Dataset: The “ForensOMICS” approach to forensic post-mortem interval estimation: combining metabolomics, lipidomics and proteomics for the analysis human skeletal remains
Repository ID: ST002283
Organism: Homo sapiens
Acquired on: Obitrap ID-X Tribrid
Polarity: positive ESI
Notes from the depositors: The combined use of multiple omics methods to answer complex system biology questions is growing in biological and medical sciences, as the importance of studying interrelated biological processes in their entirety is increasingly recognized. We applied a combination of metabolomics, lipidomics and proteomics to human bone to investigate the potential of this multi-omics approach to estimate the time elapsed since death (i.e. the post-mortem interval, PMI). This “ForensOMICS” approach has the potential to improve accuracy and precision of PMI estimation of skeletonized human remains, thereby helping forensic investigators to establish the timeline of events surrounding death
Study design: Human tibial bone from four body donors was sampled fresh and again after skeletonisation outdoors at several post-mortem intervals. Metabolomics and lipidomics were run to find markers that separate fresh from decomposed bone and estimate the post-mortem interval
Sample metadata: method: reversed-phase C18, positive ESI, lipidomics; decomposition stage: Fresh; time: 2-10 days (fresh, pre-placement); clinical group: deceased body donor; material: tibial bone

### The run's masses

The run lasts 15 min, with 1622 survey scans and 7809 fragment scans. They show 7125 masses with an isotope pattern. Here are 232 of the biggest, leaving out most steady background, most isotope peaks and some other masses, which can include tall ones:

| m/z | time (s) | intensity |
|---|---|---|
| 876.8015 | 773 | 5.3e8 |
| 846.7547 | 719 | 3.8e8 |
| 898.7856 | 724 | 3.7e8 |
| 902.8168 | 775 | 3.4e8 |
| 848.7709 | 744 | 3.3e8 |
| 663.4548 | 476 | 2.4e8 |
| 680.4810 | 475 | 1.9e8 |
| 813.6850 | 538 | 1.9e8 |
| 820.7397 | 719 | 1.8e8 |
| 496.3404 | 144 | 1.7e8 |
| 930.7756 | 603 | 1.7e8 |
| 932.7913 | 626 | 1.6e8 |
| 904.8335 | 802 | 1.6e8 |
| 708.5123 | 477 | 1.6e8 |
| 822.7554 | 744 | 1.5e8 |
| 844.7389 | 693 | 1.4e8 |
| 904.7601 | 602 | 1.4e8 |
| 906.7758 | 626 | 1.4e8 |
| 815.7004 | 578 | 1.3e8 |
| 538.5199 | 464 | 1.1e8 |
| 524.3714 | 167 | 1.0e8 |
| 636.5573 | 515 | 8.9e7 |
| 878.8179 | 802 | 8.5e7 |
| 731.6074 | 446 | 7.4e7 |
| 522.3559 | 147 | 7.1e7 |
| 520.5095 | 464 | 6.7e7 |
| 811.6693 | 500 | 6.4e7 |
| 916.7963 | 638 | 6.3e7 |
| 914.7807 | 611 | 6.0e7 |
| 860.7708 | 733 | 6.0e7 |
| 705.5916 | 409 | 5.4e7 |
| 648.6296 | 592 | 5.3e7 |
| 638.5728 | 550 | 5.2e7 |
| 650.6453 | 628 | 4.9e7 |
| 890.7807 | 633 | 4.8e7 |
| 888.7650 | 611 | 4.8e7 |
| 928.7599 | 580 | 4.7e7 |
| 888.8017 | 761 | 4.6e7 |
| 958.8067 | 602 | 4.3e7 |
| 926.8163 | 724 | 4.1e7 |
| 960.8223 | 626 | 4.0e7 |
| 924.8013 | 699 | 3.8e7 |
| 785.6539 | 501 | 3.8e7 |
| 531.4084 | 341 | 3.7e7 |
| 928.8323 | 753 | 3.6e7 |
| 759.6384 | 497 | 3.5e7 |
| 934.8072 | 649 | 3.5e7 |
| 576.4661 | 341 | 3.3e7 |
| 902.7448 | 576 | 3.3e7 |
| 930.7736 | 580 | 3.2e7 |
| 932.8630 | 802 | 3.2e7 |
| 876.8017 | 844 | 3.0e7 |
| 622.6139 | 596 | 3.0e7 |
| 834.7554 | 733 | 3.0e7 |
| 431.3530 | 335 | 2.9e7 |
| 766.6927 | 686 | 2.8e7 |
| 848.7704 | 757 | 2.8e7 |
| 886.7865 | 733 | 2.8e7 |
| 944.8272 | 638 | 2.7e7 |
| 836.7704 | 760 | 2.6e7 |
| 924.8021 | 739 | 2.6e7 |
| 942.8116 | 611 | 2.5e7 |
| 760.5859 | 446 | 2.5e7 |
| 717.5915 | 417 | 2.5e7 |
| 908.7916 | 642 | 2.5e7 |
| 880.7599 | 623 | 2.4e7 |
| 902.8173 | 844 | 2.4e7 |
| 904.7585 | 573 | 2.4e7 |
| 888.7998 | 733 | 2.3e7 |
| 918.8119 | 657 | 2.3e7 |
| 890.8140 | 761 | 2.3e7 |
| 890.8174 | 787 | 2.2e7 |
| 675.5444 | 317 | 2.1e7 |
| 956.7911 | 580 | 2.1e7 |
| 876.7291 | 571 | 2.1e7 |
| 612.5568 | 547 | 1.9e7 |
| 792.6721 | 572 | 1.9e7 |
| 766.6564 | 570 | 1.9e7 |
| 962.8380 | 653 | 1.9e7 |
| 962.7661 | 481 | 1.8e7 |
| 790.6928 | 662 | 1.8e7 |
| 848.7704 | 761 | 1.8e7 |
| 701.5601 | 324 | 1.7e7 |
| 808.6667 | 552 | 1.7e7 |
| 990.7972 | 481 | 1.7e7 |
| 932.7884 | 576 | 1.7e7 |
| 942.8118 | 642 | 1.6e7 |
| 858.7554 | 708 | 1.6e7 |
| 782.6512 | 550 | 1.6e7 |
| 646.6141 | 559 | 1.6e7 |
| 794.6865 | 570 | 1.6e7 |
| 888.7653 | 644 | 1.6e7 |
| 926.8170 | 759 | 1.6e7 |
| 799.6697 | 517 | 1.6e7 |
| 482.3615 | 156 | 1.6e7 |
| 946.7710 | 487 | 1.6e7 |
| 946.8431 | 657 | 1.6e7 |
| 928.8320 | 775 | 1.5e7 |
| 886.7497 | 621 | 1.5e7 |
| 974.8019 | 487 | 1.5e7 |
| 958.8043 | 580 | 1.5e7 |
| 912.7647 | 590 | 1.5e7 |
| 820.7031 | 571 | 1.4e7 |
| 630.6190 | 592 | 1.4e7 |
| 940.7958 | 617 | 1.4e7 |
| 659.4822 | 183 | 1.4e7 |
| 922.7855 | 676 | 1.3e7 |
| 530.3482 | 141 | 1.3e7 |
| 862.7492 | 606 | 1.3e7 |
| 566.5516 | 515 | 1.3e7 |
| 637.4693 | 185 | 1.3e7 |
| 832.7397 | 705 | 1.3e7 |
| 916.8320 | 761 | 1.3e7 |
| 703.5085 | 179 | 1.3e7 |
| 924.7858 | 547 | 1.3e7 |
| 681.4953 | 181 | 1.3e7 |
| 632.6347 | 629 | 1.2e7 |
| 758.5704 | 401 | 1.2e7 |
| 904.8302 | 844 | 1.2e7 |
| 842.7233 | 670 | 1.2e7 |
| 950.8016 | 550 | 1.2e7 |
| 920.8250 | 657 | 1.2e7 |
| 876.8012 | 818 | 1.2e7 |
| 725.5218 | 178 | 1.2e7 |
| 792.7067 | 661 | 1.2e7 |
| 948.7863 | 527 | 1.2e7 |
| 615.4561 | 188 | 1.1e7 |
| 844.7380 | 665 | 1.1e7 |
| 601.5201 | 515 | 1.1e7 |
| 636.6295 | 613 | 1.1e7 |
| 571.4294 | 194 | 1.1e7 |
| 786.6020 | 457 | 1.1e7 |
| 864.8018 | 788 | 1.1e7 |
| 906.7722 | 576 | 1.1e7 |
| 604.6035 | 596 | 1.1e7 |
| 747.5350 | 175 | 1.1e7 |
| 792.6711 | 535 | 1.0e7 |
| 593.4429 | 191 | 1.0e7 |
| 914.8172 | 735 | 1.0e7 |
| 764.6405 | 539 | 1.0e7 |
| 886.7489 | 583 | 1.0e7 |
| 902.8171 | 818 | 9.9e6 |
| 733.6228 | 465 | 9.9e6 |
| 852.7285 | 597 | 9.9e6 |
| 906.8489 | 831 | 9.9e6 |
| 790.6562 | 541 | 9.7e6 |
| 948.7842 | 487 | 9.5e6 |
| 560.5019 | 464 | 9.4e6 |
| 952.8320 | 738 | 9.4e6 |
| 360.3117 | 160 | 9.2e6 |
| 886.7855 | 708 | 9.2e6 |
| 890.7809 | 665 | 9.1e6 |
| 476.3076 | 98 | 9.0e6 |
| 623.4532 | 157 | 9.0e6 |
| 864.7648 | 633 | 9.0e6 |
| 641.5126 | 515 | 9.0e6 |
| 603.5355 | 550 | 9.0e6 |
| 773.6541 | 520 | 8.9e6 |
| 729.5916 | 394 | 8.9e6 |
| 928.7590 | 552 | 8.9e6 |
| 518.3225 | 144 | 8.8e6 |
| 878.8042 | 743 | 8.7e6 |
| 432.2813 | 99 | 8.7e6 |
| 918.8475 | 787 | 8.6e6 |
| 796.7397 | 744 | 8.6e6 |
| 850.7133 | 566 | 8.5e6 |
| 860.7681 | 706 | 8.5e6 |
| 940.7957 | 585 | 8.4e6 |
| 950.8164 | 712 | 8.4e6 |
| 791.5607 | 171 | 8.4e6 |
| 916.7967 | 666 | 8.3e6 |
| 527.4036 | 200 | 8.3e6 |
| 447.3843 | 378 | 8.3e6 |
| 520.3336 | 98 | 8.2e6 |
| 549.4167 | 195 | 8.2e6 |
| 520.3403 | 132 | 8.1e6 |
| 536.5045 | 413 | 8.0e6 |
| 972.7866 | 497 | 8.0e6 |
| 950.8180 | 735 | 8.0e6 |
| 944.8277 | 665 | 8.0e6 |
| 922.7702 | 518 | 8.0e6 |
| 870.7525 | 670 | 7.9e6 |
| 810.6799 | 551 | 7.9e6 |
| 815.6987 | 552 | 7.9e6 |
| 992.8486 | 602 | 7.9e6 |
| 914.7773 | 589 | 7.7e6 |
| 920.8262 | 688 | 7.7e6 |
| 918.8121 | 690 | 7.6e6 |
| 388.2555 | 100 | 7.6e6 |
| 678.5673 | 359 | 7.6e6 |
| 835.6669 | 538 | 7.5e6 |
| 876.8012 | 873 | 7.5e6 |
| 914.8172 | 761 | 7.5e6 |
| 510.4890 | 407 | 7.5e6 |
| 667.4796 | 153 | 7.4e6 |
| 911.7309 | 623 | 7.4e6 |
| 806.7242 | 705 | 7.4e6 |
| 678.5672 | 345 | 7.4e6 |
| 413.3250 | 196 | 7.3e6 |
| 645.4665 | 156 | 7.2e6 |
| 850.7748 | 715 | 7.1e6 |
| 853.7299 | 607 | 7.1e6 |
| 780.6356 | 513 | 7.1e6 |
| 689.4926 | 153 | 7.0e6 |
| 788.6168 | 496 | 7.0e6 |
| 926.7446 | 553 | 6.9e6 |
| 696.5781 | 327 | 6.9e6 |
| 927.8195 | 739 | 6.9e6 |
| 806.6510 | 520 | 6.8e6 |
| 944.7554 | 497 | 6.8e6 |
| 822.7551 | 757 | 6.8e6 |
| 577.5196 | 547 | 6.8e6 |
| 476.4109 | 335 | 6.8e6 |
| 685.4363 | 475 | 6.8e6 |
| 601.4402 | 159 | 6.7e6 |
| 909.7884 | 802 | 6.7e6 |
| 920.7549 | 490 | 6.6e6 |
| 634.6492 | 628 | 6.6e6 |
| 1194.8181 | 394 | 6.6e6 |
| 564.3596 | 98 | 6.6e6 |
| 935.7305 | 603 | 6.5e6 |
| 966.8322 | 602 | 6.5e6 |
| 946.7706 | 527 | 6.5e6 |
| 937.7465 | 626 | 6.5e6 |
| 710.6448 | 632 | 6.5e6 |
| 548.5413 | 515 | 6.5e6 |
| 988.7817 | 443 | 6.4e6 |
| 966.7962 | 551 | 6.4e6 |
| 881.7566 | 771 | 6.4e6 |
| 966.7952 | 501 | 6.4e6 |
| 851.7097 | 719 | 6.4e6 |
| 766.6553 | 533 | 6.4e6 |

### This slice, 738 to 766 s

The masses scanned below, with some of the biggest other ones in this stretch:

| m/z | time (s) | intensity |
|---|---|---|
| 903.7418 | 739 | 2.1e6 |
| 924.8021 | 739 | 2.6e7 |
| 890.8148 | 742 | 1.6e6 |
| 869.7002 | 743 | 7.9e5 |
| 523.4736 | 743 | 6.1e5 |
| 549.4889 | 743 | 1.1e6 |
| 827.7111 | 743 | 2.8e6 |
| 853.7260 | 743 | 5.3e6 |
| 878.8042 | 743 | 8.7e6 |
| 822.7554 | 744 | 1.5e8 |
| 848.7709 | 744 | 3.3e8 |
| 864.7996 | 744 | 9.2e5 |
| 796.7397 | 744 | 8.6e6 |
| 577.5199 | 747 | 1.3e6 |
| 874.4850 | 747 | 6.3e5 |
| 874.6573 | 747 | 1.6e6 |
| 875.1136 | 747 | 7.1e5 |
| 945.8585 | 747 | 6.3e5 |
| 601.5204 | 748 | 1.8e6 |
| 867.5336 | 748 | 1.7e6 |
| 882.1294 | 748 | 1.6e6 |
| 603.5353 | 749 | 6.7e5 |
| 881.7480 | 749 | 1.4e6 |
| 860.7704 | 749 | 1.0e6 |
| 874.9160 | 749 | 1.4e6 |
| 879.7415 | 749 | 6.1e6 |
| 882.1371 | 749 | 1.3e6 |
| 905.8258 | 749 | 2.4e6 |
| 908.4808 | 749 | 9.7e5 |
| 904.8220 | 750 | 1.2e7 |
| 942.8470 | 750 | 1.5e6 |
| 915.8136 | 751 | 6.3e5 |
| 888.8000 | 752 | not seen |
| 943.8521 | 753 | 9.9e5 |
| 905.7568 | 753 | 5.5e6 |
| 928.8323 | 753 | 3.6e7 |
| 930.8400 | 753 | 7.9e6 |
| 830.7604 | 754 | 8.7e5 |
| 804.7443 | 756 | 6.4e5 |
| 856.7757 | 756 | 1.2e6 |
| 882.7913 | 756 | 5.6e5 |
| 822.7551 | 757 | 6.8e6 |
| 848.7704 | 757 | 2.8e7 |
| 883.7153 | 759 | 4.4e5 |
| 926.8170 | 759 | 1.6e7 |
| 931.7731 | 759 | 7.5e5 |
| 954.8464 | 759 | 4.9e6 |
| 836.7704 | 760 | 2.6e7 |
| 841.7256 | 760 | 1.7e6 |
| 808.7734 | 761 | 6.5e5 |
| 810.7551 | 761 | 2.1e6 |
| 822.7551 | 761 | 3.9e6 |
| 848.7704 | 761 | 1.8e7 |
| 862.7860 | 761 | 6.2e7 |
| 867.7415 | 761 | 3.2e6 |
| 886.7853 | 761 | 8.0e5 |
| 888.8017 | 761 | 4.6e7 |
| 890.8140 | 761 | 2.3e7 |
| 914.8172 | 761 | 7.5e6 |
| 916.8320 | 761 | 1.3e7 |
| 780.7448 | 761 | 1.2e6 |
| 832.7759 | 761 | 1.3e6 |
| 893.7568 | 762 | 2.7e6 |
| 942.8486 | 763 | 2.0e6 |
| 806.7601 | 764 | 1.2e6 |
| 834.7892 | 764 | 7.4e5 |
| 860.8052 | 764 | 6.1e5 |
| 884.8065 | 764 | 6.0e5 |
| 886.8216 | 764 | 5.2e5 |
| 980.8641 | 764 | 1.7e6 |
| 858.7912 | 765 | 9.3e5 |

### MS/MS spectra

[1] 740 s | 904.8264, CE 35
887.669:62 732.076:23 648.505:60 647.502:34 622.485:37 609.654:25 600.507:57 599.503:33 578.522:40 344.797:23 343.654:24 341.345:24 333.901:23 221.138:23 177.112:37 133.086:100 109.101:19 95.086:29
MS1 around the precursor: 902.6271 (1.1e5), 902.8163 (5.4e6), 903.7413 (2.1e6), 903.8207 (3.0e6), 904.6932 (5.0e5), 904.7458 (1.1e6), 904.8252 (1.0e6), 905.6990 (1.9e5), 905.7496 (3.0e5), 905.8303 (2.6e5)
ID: Composition C57H108NO6+; not identified further. The selected precursor is its M+2 isotope peak. The spectrum may be mixed.

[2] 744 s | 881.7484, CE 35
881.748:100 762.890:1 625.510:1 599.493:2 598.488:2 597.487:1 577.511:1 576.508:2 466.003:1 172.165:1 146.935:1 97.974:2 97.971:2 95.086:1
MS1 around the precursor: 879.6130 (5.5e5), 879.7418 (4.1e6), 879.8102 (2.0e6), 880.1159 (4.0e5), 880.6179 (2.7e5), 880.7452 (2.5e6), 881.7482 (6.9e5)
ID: Ion formula probably C55H100NaO6+. The selected precursor is its M+2 isotope peak.

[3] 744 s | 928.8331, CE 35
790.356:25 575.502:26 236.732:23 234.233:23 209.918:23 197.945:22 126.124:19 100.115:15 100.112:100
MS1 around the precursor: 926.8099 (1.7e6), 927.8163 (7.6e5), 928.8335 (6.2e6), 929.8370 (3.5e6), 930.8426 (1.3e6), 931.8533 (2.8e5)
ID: Ion formula probably C59H110NO6+.

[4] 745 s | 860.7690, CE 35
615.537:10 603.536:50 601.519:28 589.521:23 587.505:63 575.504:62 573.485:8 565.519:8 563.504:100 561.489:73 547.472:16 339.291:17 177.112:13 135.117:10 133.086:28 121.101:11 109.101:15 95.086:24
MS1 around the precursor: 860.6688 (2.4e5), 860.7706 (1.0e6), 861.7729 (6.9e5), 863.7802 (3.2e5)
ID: triacylglycerol; TG 51:3; C54H98O6; [M+NH4]+. Sum composition; the individual chains are not resolved.
Peaks:
- 603.536: C39H71O4+
- 601.519: C39H69O4+
- 589.521: C38H69O4+
- 587.505: C38H67O4+
- 575.504: C37H67O4+
- 573.485: C37H65O4+
- 565.519: C36H69O4+
- 563.504: C36H67O4+
- 561.489: C36H65O4+
- 547.472: C35H63O4+
- 339.291: C24H37N+•
- 135.117: C10H15+
- 121.101: C9H13+
- 109.101: C8H13+
- 95.086: C7H11+

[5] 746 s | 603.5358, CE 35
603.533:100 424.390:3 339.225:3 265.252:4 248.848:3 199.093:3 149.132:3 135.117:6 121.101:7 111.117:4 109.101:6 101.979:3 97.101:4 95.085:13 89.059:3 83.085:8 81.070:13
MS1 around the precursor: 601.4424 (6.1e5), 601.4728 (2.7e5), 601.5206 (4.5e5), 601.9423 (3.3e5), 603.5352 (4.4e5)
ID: Ion C39H71O4+, likely [M+H-H2O]+ of C39H72O5; structure open. Confidence 0.81. Likely class: Glycerolipids.
Peaks:
- 603.533: C39H71O4+ precursor
- 265.252: C18H33O+
- 149.132: C11H17+
- 135.117: C10H15+
- 121.101: C9H13+
- 111.117: C8H15+
- 109.101: C8H13+
- 97.101: C7H13+
- 95.085: C7H11+
- 83.085: C6H11+
- 81.070: C6H9+

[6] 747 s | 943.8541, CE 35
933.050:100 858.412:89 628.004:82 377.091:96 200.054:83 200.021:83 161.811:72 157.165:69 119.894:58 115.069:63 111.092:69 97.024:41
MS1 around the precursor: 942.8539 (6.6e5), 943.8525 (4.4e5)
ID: Ion formula probably C60H112NO6+. The selected precursor is its M+1 isotope peak.

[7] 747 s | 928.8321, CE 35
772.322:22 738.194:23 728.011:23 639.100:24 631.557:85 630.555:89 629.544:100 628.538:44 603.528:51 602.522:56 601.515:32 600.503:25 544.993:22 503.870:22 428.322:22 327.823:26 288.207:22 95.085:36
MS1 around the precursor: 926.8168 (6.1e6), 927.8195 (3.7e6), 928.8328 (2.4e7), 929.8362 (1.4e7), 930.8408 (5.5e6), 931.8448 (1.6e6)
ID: Composition C59H110NO6+; not identified further.

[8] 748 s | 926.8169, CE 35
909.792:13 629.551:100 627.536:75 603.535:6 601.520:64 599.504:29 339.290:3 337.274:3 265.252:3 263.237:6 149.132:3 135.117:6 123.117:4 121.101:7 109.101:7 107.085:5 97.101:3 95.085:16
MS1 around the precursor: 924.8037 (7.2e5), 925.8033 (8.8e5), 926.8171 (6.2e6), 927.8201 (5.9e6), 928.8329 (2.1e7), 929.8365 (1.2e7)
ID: triacylglycerol; TG 56:5; C59H104O6; [M+NH4]+. Sum composition; the individual chains are not resolved.
Peaks:
- 909.792: C59H105O6+ (NH3 lost)
- 629.551: C41H73O4+
- 627.536: C41H71O4+
- 603.535: C39H71O4+
- 601.520: C39H69O4+
- 599.504: C39H67O4+
- 263.237: C18H31O+
- 135.117: C10H15+
- 123.117: C9H15+
- 121.101: C9H13+
- 109.101: C8H13+
- 107.085: C8H11+
- 95.085: C7H11+

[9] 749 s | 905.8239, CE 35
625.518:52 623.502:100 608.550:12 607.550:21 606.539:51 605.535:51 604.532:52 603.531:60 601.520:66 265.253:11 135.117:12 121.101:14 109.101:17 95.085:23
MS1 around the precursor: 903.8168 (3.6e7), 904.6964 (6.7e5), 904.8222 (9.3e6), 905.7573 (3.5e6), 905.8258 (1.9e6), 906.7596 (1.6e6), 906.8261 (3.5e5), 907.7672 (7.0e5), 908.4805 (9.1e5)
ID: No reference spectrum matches. No formula scored well. By mass alone: 135.117 C10H15+, 121.101 C9H13+, 109.101 C8H13+, 95.085 C7H11+. The spectrum may be mixed.

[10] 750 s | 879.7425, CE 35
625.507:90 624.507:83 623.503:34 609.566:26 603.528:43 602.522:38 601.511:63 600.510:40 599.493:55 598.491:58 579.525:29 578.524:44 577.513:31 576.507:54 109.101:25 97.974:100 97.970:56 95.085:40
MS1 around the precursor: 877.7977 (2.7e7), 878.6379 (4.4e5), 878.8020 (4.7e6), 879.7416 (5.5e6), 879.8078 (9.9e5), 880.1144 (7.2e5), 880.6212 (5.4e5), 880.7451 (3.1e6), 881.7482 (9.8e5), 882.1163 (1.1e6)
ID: Ion formula probably C55H100NaO6+. This scan alone may not settle the call.

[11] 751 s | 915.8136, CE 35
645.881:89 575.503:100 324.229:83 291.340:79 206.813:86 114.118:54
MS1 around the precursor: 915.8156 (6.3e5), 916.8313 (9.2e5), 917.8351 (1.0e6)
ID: Ion formula probably C57H107N2O6+. Another ion of the same compound would help confirm this.

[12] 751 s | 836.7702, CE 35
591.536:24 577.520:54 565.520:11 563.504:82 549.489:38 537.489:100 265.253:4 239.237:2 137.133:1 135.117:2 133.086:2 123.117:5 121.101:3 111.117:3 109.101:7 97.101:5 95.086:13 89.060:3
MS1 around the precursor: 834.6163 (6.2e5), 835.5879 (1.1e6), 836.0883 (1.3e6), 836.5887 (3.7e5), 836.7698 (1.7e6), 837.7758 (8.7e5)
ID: [M+NH4]+ of TG 49:1, C52H98O6 (rule-based lipid annotation).
Peaks:
- 591.536: C38H71O4+
- 577.520: C37H69O4+
- 565.520: C36H69O4+
- 563.504: C36H67O4+
- 549.489: C35H65O4+
- 537.489: C34H65O4+
- 123.117: C9H15+
- 109.101: C8H13+
- 97.101: C7H13+
- 95.086: C7H11+

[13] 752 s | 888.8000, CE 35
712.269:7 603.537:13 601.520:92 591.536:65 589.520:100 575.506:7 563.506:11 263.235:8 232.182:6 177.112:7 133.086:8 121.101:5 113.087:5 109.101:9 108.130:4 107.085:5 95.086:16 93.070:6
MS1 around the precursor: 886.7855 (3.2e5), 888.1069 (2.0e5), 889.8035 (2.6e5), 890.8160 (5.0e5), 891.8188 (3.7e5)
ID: triacylglycerol; TG 53:3; C56H102O6; [M+NH4]+. Sum composition; the individual chains are not resolved.
Peaks:
- 601.520: C39H69O4+
- 591.536: C38H71O4+
- 589.520: C38H69O4+
- 121.101: C9H13+
- 109.101: C8H13+
- 107.085: C8H11+
- 95.086: C7H11+
- 93.070: C7H9+

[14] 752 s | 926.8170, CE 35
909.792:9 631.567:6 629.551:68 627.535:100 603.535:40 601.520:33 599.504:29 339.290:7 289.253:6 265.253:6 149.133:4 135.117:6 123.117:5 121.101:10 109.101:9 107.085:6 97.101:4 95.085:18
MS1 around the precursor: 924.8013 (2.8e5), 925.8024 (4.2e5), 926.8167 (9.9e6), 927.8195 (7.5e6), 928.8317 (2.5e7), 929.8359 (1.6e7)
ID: Lipid: TG 56:5 (C59H104O6, [M+NH4]+). Only the total of carbons and double bonds is known.
Peaks:
- 909.792: C59H105O6+ (NH3 lost)
- 631.567: C41H75O4+
- 629.551: C41H73O4+
- 627.535: C41H71O4+
- 603.535: C39H71O4+
- 601.520: C39H69O4+
- 599.504: C39H67O4+
- 339.290: C21H39O3+
- 289.253: C20H33O+
- 265.253: C18H33O+
- 135.117: C10H15+
- 123.117: C9H15+
- 121.101: C9H13+
- 109.101: C8H13+
- 107.085: C8H11+
- 97.101: C7H13+
- 95.085: C7H11+

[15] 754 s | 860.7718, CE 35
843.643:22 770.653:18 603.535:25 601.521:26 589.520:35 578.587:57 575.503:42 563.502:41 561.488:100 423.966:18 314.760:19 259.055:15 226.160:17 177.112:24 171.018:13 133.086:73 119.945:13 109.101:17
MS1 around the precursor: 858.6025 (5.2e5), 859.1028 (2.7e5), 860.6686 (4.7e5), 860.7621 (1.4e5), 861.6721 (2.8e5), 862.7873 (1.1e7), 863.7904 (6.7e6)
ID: Composition C54H102NO6+; not identified further. Confidence 0.99.
Peaks:
- 603.535: C39H71O4+
- 589.520: C38H69O4+
- 578.587: C38H76NO2+
- 575.503: C37H67O4+
- 563.502: C36H67O4+
- 561.488: C36H65O4+
- 109.101: C8H13+

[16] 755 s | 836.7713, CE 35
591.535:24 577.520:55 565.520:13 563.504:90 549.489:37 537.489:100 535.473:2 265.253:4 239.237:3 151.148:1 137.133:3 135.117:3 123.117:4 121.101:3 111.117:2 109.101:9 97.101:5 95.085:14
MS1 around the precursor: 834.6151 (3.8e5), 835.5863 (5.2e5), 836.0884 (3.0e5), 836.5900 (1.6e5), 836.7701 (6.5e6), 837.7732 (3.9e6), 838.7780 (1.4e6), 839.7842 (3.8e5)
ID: Level 3: TG 49:1 | C52H98O6 | [M+NH4]+.
Peaks:
- 591.535: C38H71O4+
- 577.520: C37H69O4+
- 565.520: C36H69O4+
- 563.504: C36H67O4+
- 549.489: C35H65O4+
- 537.489: C34H65O4+
- 265.253: C18H33O+
- 123.117: C9H15+
- 109.101: C8H13+
- 97.101: C7H13+
- 95.085: C7H11+

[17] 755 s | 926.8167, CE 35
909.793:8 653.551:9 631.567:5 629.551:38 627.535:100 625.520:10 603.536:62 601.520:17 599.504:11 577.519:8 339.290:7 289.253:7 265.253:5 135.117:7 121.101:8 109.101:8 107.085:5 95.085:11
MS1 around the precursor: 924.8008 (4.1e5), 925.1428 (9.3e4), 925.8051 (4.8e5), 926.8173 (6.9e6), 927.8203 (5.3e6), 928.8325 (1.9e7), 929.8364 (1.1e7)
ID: triacylglycerol; TG 56:5; C59H104O6; [M+NH4]+.
Peaks:
- 909.793: C59H105O6+ (NH3 lost)
- 653.551: C43H73O4+
- 631.567: C41H75O4+
- 629.551: C41H73O4+
- 627.535: C41H71O4+
- 625.520: C41H69O4+
- 603.536: C39H71O4+
- 601.520: C39H69O4+
- 599.504: C39H67O4+
- 577.519: C37H69O4+
- 339.290: C21H39O3+
- 289.253: C20H33O+
- 265.253: C18H33O+
- 135.117: C10H15+
- 121.101: C9H13+
- 109.101: C8H13+
- 107.085: C8H11+
- 95.085: C7H11+

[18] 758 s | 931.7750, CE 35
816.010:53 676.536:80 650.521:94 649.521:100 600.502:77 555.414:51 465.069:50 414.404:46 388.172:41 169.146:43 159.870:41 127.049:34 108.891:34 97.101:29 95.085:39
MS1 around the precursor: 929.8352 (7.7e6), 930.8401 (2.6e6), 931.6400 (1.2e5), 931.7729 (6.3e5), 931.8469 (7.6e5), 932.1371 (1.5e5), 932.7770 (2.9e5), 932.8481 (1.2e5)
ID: Composition C59H104NaO6+; not identified further. Another ion of the same compound would help confirm this. The spectrum may be mixed.

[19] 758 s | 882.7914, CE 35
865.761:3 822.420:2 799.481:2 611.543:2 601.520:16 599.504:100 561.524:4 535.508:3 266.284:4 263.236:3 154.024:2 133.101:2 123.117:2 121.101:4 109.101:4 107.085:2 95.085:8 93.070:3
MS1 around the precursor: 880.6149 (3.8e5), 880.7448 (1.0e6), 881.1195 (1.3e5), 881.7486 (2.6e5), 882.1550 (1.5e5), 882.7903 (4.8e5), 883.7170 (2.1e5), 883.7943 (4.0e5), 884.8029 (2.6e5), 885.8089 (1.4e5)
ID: Ion C57H104NO5+, likely [M+NH4]+ of C57H100O5; structure open. Confidence 0.94. Likely class: Glycerolipids.
Peaks:
- 601.520: C39H69O4+
- 599.504: C39H67O4+
- 266.284: C18H36N+
- 95.085: C7H11+

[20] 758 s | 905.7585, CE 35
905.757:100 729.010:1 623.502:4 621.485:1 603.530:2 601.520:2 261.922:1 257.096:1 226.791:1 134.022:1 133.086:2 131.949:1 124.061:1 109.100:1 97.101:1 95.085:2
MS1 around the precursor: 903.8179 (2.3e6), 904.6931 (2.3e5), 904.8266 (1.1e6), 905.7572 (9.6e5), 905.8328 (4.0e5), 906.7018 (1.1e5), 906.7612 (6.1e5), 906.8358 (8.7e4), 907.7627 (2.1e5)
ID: Ion formula probably C59H101O6+. This scan alone may not settle the call. Confidence 0.71.
Peaks:
- 905.757: C59H101O6+ precursor
- 623.502: C41H67O4+
- 621.485: C41H65O4+
- 601.520: C39H69O4+
- 257.096: C19H13O+
- 109.100: C8H13+
- 97.101: C7H13+
- 95.085: C7H11+

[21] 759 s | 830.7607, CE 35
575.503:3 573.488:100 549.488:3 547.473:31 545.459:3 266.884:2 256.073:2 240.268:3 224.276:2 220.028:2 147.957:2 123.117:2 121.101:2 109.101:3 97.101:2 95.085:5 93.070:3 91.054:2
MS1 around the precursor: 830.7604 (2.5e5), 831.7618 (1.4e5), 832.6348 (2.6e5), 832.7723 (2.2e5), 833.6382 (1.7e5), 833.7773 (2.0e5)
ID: Ion formula probably C53H100NO5+.
Peaks:
- 573.488: C37H65O4+
- 547.473: C35H63O4+
- 95.085: C7H11+

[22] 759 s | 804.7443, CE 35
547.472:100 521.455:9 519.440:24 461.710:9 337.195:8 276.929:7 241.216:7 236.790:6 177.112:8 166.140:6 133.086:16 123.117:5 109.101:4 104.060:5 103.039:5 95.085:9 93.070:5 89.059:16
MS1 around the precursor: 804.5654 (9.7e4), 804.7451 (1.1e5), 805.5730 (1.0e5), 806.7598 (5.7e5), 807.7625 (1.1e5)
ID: Ion C51H98NO5+, likely [M+NH4]+ of C51H94O5; structure open. Confidence 0.87.
Peaks:
- 547.472: C35H63O4+
- 521.455: C33H61O4+
- 519.440: C33H59O4+
- 241.216: C15H29O2+
- 123.117: C9H15+
- 109.101: C8H13+
- 103.039: C4H7O3+
- 95.085: C7H11+
- 93.070: C7H9+

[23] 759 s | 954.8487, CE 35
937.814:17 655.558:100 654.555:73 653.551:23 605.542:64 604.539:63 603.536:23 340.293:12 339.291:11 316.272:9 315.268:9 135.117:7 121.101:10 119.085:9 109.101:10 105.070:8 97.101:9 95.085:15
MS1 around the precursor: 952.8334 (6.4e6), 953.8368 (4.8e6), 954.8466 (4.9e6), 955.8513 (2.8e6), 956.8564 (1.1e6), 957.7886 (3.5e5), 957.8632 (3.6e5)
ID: Composition C61H112NO6+; not identified further.

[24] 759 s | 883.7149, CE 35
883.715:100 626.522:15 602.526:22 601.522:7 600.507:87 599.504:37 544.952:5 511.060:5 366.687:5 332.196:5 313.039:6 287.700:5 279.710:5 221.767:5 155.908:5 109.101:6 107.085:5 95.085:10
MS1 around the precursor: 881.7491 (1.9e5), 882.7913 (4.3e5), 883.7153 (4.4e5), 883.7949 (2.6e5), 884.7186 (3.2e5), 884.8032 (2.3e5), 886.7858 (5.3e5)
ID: Composition C54H100KO6+; not identified further. Another ion of the same compound would help confirm this.

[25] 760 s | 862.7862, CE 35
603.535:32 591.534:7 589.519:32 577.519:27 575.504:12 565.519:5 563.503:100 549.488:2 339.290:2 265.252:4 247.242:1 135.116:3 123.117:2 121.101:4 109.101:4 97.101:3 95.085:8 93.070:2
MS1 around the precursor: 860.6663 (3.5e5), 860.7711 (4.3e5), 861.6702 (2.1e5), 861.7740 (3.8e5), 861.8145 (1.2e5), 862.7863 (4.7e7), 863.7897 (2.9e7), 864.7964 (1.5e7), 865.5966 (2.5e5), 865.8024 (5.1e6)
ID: Appears at about the same time as scan 24, and the two masses fit one molecule, C54H100O6, as [M+K]+ there and [M+NH4]+ here. triacylglycerol; TG 51:2; C54H100O6; [M+NH4]+.
Peaks:
- 603.535: C39H71O4+
- 591.534: C38H71O4+
- 589.519: C38H69O4+
- 577.519: C37H69O4+
- 575.504: C37H67O4+
- 565.519: C36H69O4+
- 563.503: C36H67O4+
- 109.101: C8H13+
- 95.085: C7H11+

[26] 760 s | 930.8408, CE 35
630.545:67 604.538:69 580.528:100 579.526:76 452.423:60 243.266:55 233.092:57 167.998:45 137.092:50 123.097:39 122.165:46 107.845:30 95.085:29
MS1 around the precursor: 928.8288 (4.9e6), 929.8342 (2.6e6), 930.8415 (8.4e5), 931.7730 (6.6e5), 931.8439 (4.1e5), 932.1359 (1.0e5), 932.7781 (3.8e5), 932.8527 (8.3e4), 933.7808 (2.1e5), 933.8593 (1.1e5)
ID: Composition C59H110NO6+; not identified further. The selected precursor is its M+2 isotope peak.

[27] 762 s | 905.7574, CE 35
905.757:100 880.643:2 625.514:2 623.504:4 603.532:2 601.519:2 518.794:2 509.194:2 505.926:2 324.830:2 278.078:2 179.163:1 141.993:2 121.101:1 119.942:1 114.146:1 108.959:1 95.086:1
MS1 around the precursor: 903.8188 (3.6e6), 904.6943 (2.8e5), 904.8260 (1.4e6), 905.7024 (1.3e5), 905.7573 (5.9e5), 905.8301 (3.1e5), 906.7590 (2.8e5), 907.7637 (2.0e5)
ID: Ion formula probably C59H101O6+. This scan alone may not settle the call.

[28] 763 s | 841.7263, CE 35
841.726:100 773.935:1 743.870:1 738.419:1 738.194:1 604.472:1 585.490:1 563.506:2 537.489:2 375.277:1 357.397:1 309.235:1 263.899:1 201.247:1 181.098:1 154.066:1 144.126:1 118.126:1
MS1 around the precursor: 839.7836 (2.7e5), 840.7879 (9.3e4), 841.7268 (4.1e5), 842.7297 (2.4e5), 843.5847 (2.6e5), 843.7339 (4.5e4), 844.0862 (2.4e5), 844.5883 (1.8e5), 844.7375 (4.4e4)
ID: Elutes with scan 12, and the two masses fit one molecule, C52H98O6, as [M+NH4]+ there and [M+Na]+ here. So this ion is probably C52H98NaO6+.

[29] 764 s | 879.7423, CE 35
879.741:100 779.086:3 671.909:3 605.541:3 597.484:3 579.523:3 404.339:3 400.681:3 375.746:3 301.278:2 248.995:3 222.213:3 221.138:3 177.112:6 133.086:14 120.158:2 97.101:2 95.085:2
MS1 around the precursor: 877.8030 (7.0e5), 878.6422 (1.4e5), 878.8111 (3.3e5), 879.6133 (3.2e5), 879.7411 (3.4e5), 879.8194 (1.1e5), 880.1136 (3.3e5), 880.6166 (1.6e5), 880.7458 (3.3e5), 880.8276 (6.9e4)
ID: Ion C55H100NaO6+, likely [M+Na]+ of C55H100O6; structure open. Confidence 0.91. Likely class: Glycerolipids. This scan alone may not settle the call. The spectrum may be mixed.
Peaks:
- 879.741: C55H100NaO6+ precursor
- 597.484: C37H66NaO4+
- 97.101: C7H13+
- 95.085: C7H11+

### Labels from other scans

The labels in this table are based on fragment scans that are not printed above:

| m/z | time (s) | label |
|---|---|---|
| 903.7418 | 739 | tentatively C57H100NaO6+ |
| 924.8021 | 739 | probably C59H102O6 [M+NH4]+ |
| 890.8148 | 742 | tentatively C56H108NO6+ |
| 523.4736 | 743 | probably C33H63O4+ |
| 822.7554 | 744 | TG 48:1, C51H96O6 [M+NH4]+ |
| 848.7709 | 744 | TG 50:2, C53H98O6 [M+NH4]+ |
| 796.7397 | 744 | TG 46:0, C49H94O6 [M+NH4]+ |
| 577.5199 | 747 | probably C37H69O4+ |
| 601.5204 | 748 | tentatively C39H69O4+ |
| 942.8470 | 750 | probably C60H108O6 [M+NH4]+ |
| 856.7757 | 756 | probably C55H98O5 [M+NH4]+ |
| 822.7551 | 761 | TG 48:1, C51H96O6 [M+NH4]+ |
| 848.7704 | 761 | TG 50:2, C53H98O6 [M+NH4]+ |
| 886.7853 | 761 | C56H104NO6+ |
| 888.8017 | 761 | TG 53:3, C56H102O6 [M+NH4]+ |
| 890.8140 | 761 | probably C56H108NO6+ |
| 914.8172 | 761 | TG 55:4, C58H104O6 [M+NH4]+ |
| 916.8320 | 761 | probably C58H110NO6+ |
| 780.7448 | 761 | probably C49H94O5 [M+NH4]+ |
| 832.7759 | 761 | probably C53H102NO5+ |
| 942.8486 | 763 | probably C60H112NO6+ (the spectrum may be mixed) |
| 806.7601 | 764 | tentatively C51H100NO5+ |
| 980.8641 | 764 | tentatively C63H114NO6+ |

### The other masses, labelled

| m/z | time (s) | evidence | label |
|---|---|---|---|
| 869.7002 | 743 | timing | probably [M+K]+ of the molecule that gives 848.7709 (TG 50:2) |
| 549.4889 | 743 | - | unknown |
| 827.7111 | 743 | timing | probably [M+Na]+ of the molecule that gives 822.7554 (TG 48:1) |
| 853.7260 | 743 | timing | probably [M+Na]+ of the molecule that gives 848.7709 (TG 50:2) |
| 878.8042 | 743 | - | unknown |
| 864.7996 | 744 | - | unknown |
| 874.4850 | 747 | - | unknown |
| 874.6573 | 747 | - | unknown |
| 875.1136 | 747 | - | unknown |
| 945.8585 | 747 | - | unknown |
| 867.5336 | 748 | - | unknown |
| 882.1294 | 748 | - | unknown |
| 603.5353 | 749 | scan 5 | probably C39H72O5 [M+H-H2O]+ |
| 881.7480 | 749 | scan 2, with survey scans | probably an isotope peak of 879.7415 |
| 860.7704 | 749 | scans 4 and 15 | TG 51:3, C54H98O6 [M+NH4]+ |
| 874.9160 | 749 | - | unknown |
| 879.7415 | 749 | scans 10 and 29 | probably C55H100O6 [M+Na]+ (the spectrum may be mixed) |
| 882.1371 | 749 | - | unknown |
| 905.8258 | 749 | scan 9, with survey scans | probably an isotope peak of 900.8018 |
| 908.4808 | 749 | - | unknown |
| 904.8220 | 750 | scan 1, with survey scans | probably an isotope peak of 900.8018 |
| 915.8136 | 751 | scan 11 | tentatively C57H107N2O6+ |
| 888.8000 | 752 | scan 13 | TG 53:3, C56H102O6 [M+NH4]+ (not in the survey scan, so doubtful) |
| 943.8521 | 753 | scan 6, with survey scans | probably an isotope peak of 942.8470 |
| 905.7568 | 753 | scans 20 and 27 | tentatively C59H101O6+ |
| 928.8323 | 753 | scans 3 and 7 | tentatively C59H110NO6+ |
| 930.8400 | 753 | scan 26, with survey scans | probably an isotope peak of 928.8323 |
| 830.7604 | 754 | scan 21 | tentatively C53H100NO5+ |
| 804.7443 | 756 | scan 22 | probably C51H94O5 [M+NH4]+ |
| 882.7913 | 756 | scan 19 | probably C57H100O5 [M+NH4]+ |
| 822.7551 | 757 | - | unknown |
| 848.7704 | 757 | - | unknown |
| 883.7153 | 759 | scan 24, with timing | probably [M+K]+ of the molecule that gives 862.7860 (TG 51:2) |
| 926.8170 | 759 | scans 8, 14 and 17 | TG 56:5, C59H104O6 [M+NH4]+ |
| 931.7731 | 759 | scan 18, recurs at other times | probably C59H104NaO6+ (the spectrum may be mixed) (perhaps background, or a peak's tail) |
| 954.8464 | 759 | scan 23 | probably C61H112NO6+ |
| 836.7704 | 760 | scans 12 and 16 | TG 49:1, C52H98O6 [M+NH4]+ |
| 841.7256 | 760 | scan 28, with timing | probably [M+Na]+ of the molecule that gives 836.7704 (TG 49:1) |
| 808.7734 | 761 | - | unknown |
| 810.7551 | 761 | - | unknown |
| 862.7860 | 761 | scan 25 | TG 51:2, C54H100O6 [M+NH4]+ |
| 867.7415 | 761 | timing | probably [M+Na]+ of the molecule that gives 862.7860 (TG 51:2) |
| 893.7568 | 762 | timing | probably [M+Na]+ of the molecule that gives 888.8017 (TG 53:3) |
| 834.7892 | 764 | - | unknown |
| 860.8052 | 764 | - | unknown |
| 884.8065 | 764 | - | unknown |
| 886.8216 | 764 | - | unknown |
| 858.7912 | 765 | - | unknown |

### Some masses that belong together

- At 744 s, 3 masses probably come from one molecule, TG 50:2 (C53H98O6): 848.7709 [M+NH4]+, 853.7260 [M+Na]+ and 869.7002 [M+K]+.
- At 744 s, 2 masses probably come from one molecule, TG 48:1 (C51H96O6): 822.7554 [M+NH4]+ and 827.7111 [M+Na]+.
- At 760 s, 2 masses probably come from one molecule, TG 49:1 (C52H98O6): 836.7704 [M+NH4]+ and 841.7256 [M+Na]+.
- At 761 s, 3 masses probably come from one molecule, TG 51:2 (C54H100O6): 862.7860 [M+NH4]+, 867.7415 [M+Na]+ and 883.7153 [M+K]+.
- At 761 s, 2 masses probably come from one molecule, TG 53:3 (C56H102O6): 888.8017 [M+NH4]+ and 893.7568 [M+Na]+.